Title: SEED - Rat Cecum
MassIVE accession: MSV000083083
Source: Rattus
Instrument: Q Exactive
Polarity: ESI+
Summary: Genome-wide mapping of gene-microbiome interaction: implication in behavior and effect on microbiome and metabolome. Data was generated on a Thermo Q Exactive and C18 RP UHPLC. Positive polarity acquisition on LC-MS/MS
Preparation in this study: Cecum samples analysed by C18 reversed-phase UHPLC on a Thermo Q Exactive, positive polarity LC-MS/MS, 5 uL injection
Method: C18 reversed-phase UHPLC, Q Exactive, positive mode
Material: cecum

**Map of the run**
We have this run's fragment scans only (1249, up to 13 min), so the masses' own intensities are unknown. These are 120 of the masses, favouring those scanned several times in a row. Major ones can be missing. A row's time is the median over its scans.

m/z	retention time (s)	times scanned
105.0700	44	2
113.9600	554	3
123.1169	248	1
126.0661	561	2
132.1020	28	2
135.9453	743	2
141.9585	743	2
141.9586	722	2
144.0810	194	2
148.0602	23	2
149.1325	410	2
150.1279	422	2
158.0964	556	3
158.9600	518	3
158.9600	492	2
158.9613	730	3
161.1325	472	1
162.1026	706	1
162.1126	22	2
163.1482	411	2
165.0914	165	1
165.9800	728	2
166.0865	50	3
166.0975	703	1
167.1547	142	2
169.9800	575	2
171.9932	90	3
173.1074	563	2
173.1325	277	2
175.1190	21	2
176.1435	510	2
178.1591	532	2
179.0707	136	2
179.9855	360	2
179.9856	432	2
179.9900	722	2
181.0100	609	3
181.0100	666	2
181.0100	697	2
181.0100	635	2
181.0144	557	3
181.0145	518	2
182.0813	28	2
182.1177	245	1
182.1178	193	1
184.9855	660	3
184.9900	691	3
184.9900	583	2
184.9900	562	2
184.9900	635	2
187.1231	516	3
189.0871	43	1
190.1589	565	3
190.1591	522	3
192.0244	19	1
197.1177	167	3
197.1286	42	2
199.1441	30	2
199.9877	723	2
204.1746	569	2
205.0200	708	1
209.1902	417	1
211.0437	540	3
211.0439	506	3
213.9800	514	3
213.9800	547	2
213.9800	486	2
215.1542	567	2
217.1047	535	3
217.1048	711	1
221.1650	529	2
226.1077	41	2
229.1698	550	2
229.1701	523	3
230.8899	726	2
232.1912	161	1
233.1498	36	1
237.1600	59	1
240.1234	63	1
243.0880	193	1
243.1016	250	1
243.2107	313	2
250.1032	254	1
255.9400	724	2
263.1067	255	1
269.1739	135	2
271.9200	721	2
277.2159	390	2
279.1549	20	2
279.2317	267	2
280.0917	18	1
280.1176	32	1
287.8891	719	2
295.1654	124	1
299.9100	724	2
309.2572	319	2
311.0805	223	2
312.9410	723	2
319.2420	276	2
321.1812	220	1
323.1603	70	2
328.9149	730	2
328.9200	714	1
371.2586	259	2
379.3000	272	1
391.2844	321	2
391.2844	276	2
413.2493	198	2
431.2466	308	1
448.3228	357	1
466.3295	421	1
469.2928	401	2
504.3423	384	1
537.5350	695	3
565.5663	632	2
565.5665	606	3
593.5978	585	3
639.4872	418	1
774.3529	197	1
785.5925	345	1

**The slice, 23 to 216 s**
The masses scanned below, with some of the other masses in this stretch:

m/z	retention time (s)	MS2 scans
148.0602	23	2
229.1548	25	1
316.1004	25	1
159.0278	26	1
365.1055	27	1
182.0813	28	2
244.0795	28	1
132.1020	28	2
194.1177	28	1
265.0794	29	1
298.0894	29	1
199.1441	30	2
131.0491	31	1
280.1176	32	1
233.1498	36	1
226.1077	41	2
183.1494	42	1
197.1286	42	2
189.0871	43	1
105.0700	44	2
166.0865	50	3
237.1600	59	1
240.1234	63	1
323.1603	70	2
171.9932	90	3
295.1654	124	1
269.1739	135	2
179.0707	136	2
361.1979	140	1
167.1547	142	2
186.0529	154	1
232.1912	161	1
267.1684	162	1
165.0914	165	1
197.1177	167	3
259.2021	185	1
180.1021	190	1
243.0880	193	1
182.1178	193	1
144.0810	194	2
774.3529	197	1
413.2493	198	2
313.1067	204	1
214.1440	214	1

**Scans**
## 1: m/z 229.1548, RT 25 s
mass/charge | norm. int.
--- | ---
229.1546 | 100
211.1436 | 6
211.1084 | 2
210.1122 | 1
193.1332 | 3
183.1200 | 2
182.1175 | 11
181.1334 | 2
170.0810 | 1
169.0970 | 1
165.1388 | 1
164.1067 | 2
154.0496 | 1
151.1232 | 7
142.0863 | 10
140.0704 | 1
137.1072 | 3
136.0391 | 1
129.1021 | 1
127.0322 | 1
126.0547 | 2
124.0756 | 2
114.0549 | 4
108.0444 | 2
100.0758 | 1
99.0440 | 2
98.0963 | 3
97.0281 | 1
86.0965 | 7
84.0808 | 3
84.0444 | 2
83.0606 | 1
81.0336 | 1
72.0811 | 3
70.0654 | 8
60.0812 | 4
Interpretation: The ion is C11H21N2O3+. A better scan would help confirm this.
Annotated peaks: 60.0812 C3H10N+ | 70.0654 C4H8N+ | 72.0811 C4H10N+ | 81.0336 C5H5O+ | 83.0606 C4H7N2+ | 84.0444 C4H6NO+ | 84.0808 C5H10N+ | 86.0965 C5H12N+ | 97.0281 C5H5O2+ | 98.0963 C6H12N+ | 99.0440 C5H7O2+ | 100.0758 C5H10NO+ | 108.0444 C6H6NO+ | 114.0549 C5H8NO2+ | 124.0756 C7H10NO+ | 126.0547 C6H8NO2+ | 129.1021 C6H13N2O+ | 137.1072 C8H13N2+ (loss of C3H8O3) | 140.0704 C7H10NO2+ (loss of C4H11NO) | 142.0863 C7H12NO2+ (loss of C4H9NO) | 151.1232 C9H15N2+ (loss of C2H6O3) | 164.1067 C10H14NO+ | 165.1388 C10H17N2+ (loss of CH2O2 + H2O) | 169.0970 C8H13N2O2+ (loss of C3H8O) | 170.0810 C8H12NO3+ (loss of C3H9N) | 181.1334 C10H17N2O+ (loss of CH4O2) | 182.1175 C10H16NO2+ (loss of CH5NO) | 193.1332 C11H17N2O+ (loss of 2 H2O) | 211.1436 C11H19N2O2+ (loss of H2O) | 229.1546 C11H21N2O3+ precursor

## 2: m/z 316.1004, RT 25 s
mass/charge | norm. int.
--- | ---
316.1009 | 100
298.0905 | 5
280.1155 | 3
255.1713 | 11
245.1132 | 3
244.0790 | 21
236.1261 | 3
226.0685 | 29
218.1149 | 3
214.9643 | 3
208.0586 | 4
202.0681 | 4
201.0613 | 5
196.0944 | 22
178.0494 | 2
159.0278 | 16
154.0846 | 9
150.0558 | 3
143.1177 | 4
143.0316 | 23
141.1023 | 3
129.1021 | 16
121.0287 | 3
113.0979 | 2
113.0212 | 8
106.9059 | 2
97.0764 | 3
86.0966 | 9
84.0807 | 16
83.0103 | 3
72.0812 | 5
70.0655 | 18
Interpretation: Tentatively N-Acetylmuramic Acid, CC(=O)NC1C(O)OC(CO)C(O)C1OC(C)C(=O)O (C11H19NO8, [M+Na]+).
Annotated peaks: 70.0655 C4H8N+ | 72.0812 C4H10N+ | 83.0103 C2H4NaO2+ | 84.0807 C5H10N+ | 86.0966 C5H12N+ | 113.0212 C3H6NaO3+ | 121.0287 C7H5O2+ | 143.0316 C4H8NaO4+ | 150.0558 C8H8NO2+ | 154.0846 C6H13NNaO2+ | 178.0494 C9H8NO3+ | 196.0944 C8H15NNaO3+ | 201.0613 C5H13O8+ | 202.0681 C6H13NNaO5+ | 208.0586 C8H11NNaO4+ | 226.0685 C8H13NNaO5+ (loss of C3H6O3) | 244.0790 C8H15NNaO6+ (loss of C3H4O2) | 298.0905 C11H17NNaO7+ (loss of H2O) | 316.1009 C11H19NNaO8+ precursor
Structure candidates for C11H19NO8 [M+Na]+, most likely first: 0.72 N-Acetylmuramic Acid, CC(=O)NC1C(O)OC(CO)C(O)C1OC(C)C(=O)O | 0.28 not listed

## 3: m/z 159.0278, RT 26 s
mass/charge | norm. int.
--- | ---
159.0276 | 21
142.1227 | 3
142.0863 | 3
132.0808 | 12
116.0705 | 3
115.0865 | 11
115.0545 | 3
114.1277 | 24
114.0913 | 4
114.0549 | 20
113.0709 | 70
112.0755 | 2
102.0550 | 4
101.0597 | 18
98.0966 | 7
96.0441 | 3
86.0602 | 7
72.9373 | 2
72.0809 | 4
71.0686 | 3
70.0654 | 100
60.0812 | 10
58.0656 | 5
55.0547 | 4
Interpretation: The ion is C5H4N4NaO+. Possibly formed in the source. Some main peaks are unassigned, so the spectrum may be mixed.

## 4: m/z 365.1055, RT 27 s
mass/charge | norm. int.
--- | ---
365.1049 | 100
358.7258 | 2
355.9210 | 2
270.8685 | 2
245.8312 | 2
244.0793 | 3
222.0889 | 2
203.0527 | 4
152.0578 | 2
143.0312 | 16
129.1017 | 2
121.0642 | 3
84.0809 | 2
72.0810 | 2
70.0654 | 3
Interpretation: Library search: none. Formula: undetermined. Precursor loses C6H10O5 to 203.0527. Low-mass fragments fit 84.0809 C5H10N+, 72.0810 C4H10N+, 70.0654 C4H8N+.

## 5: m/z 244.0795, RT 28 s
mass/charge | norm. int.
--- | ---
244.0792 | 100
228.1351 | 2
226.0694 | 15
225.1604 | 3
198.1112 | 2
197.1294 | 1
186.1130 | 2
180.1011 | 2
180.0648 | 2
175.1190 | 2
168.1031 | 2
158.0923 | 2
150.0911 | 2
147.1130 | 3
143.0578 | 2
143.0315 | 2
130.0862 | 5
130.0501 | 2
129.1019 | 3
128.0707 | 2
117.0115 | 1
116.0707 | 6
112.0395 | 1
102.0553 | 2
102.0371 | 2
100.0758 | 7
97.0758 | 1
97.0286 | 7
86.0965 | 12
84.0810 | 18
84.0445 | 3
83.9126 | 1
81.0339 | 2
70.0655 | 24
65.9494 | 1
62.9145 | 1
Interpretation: Tentative composition C8H15NNaO6+.
Annotated peaks: 70.0655 C4H8N+ | 81.0339 C5H5O+ | 84.0445 C4H6NO+ | 84.0810 C5H10N+ | 86.0965 C5H12N+ | 97.0286 C5H5O2+ | 100.0758 C5H10NO+ | 102.0553 C4H8NO2+ | 112.0395 C5H6NO2+ | 116.0707 C5H10NO2+ | 128.0707 C6H10NO2+ | 130.0501 C5H8NO3+ | 130.0862 C6H12NO2+ | 143.0315 C4H8NaO4+ | 226.0694 C8H13NNaO5+ (loss of H2O) | 244.0792 C8H15NNaO6+ precursor

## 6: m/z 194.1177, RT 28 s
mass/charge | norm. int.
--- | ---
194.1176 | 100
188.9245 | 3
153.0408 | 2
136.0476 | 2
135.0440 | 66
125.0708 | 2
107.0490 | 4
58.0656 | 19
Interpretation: Tentatively (4-carboxyphenyl)methyl-trimethylazanium, C[N+](C)(C)Cc1ccc(C(=O)O)cc1 (C11H16NO2, [M]+).
Annotated peaks: 58.0656 C3H8N+ | 107.0490 C7H7O+ (loss of C4H9NO) | 135.0440 C8H7O2+ (loss of C3H9N) | 194.1176 C11H16NO2+ precursor
Structure candidates for C11H16NO2 [M]+, most likely first: 0.57 (4-carboxyphenyl)methyl-trimethylazanium, C[N+](C)(C)Cc1ccc(C(=O)O)cc1 | 0.06 (3-carboxyphenyl)methyl-trimethylazanium, C[N+](C)(C)Cc1cccc(C(=O)O)c1 | 0.37 not listed

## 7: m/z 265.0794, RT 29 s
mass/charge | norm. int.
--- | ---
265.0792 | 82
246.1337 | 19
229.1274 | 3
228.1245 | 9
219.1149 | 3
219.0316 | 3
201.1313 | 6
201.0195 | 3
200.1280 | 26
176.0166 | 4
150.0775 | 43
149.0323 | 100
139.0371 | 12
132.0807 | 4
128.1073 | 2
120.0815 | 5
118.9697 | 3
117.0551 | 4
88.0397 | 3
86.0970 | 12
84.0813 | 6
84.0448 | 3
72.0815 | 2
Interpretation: Tentatively Thymidine, Cc1cn(C2CC(O)C(CO)O2)c(=O)[nH]c1=O (C10H14N2O5, [M+Na]+).
Annotated peaks: 84.0813 C5H10N+ | 86.0970 C5H12N+ | 120.0815 C8H10N+ | 132.0807 C9H10N+ | 139.0371 C5H8NaO3+ | 149.0323 C5H6N2NaO2+ | 265.0792 C10H14N2NaO5+ precursor
Structure candidates for C10H14N2O5 [M+Na]+, most likely first: 0.68 Thymidine, Cc1cn(C2CC(O)C(CO)O2)c(=O)[nH]c1=O | 0.04 CC=C1C(=O)NC(=O)N1C1CC(O)C(CO)O1 | 0.04 CC(=O)C1=NC(=O)N(C2CC(O)C(CO)O2)C1 | 0.24 not listed

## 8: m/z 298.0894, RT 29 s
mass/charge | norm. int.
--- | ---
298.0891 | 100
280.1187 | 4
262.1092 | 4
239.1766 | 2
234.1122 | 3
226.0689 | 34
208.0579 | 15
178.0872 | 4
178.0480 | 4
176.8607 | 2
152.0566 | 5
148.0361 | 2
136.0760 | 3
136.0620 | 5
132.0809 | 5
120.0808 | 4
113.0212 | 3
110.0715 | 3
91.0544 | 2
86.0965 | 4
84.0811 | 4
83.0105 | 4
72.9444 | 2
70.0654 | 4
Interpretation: Tentative composition C11H17NNaO7+. A better scan would help confirm this.
Annotated peaks: 70.0654 C4H8N+ | 83.0105 C2H4NaO2+ | 84.0811 C5H10N+ | 86.0965 C5H12N+ | 91.0544 C7H7+ | 113.0212 C3H6NaO3+ | 120.0808 C8H10N+ | 132.0809 C9H10N+ | 136.0760 C8H10NO+ | 148.0361 C6H7NNaO2+ | 178.0480 C7H9NNaO3+ | 178.0872 C10H12NO2+ | 208.0579 C8H11NNaO4+ (loss of C3H6O3) | 226.0689 C8H13NNaO5+ (loss of C3H4O2) | 298.0891 C11H17NNaO7+ precursor
Structure candidates for C11H17NO7 [M+Na]+, most likely first: 0.10 CC(O)=NC1C2OCC(O2)C(O)C1OC(C)C(=O)O | 0.03 CC(=O)NC1C2COC(O2)C(O)C1OC(C)C(=O)O | 0.87 not listed

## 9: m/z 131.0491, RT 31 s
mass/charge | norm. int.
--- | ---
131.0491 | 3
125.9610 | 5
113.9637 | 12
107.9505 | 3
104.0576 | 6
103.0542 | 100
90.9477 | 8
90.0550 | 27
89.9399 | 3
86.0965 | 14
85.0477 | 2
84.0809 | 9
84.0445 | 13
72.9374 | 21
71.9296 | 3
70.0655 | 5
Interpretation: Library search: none. Formula: undetermined. Precursor loses CO to 103.0542. Low-mass fragments fit 103.0542 C8H7+, 84.0809 C5H10N+.

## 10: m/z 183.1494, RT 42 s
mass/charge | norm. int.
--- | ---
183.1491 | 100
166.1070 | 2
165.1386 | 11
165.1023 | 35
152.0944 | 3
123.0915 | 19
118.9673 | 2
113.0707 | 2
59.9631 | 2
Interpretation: Tentative composition C10H19N2O+.

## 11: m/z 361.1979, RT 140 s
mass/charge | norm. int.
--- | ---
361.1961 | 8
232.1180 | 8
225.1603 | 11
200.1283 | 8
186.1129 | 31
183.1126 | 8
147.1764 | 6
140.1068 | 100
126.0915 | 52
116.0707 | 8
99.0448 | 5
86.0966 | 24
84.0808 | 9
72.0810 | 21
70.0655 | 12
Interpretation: Tentative composition C16H29N2O7+.
Annotated peaks: 70.0655 C4H8N+ | 72.0810 C4H10N+ | 84.0808 C5H10N+ | 86.0966 C5H12N+ | 99.0448 C5H7O2+ | 116.0707 C5H10NO2+ | 126.0915 C7H12NO+ | 140.1068 C8H14NO+ | 183.1126 C9H15N2O2+ | 186.1129 C9H16NO3+ | 200.1283 C10H18NO3+ | 225.1603 C12H21N2O2+ | 232.1180 C10H18NO5+ | 361.1961 C16H29N2O7+ precursor

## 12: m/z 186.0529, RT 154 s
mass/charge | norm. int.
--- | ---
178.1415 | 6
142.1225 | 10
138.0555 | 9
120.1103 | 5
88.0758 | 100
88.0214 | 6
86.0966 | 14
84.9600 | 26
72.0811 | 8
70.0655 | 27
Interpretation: Tentative composition C9H9NNaO2+. This ion alone may not settle the call. Some main peaks are unassigned, so the spectrum may be mixed.

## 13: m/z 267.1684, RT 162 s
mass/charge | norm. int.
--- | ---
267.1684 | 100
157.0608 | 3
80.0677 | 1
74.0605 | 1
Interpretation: The ion is C12H24N2NaO3+. This ion alone may not settle the call.

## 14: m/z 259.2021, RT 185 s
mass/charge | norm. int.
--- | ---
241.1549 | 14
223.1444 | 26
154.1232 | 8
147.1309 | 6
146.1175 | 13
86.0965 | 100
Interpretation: [M+H]+ of C13H26N2O3; probably Leu-leu-ome, COC(=O)C(CC(C)C)NC(=O)C(N)CC(C)C or a near isomer. Class: Carboxylic acids and derivatives.
Annotated peaks: 86.0965 C5H12N+ | 146.1175 C7H16NO2+ | 154.1232 C9H16NO+
Structure candidates for C13H26N2O3 [M+H]+, most likely first: 0.50 Leu-leu-ome, COC(=O)C(CC(C)C)NC(=O)C(N)CC(C)C | 0.50 not listed

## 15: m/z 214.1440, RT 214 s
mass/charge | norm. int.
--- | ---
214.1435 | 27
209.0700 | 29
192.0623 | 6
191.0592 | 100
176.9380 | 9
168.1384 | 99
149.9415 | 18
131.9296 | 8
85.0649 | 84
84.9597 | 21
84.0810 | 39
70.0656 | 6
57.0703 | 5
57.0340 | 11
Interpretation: The ion is C11H20NO3+. Class: Carboxylic acids and derivatives.
Annotated peaks: 57.0340 C3H5O+ | 57.0703 C4H9+ | 70.0656 C4H8N+ | 84.0810 C5H10N+ | 85.0649 C5H9O+ | 168.1384 C10H18NO+ (loss of CH2O2) | 214.1435 C11H20NO3+ precursor

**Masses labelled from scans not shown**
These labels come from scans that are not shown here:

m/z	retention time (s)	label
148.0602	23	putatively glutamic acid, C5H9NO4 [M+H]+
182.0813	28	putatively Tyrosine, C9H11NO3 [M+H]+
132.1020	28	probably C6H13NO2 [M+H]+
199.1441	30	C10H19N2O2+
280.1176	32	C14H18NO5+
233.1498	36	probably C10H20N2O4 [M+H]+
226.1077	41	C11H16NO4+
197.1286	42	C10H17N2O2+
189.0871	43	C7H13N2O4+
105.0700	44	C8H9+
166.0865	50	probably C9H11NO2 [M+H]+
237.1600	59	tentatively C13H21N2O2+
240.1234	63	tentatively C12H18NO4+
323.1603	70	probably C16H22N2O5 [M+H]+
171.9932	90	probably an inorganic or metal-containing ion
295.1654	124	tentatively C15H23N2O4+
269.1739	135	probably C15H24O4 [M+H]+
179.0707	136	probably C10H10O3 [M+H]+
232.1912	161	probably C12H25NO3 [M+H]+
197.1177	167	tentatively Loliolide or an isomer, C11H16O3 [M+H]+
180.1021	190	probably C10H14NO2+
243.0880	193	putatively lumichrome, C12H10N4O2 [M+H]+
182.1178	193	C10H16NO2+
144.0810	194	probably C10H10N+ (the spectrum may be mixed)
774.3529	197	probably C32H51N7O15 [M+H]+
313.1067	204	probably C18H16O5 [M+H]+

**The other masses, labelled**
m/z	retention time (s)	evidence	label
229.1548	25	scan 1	probably C11H21N2O3+
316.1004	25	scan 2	tentatively N-Acetylmuramic Acid, C11H19NO8 [M+Na]+
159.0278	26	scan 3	probably C5H4N4NaO+ (the spectrum may be mixed)
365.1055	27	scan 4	unlabelled
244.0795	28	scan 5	tentatively C8H15NNaO6+
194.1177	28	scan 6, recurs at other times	tentatively (4-carboxyphenyl)methyl-trimethylazanium, C11H16NO2 [M]+, usually a lab contaminant (perhaps background, or a peak's tail)
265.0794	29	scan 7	tentatively Thymidine, C10H14N2O5 [M+Na]+
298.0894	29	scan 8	tentatively C11H17NNaO7+
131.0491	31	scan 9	unlabelled
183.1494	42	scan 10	tentatively C10H19N2O+
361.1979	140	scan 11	tentatively C16H29N2O7+
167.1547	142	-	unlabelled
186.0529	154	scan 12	tentatively C9H9NNaO2+ (the spectrum may be mixed)
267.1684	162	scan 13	probably C12H24N2NaO3+
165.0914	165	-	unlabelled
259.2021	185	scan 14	likely Leu-leu-ome or an isomer, C13H26N2O3 [M+H]+
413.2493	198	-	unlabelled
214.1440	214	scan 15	C11H20NO3+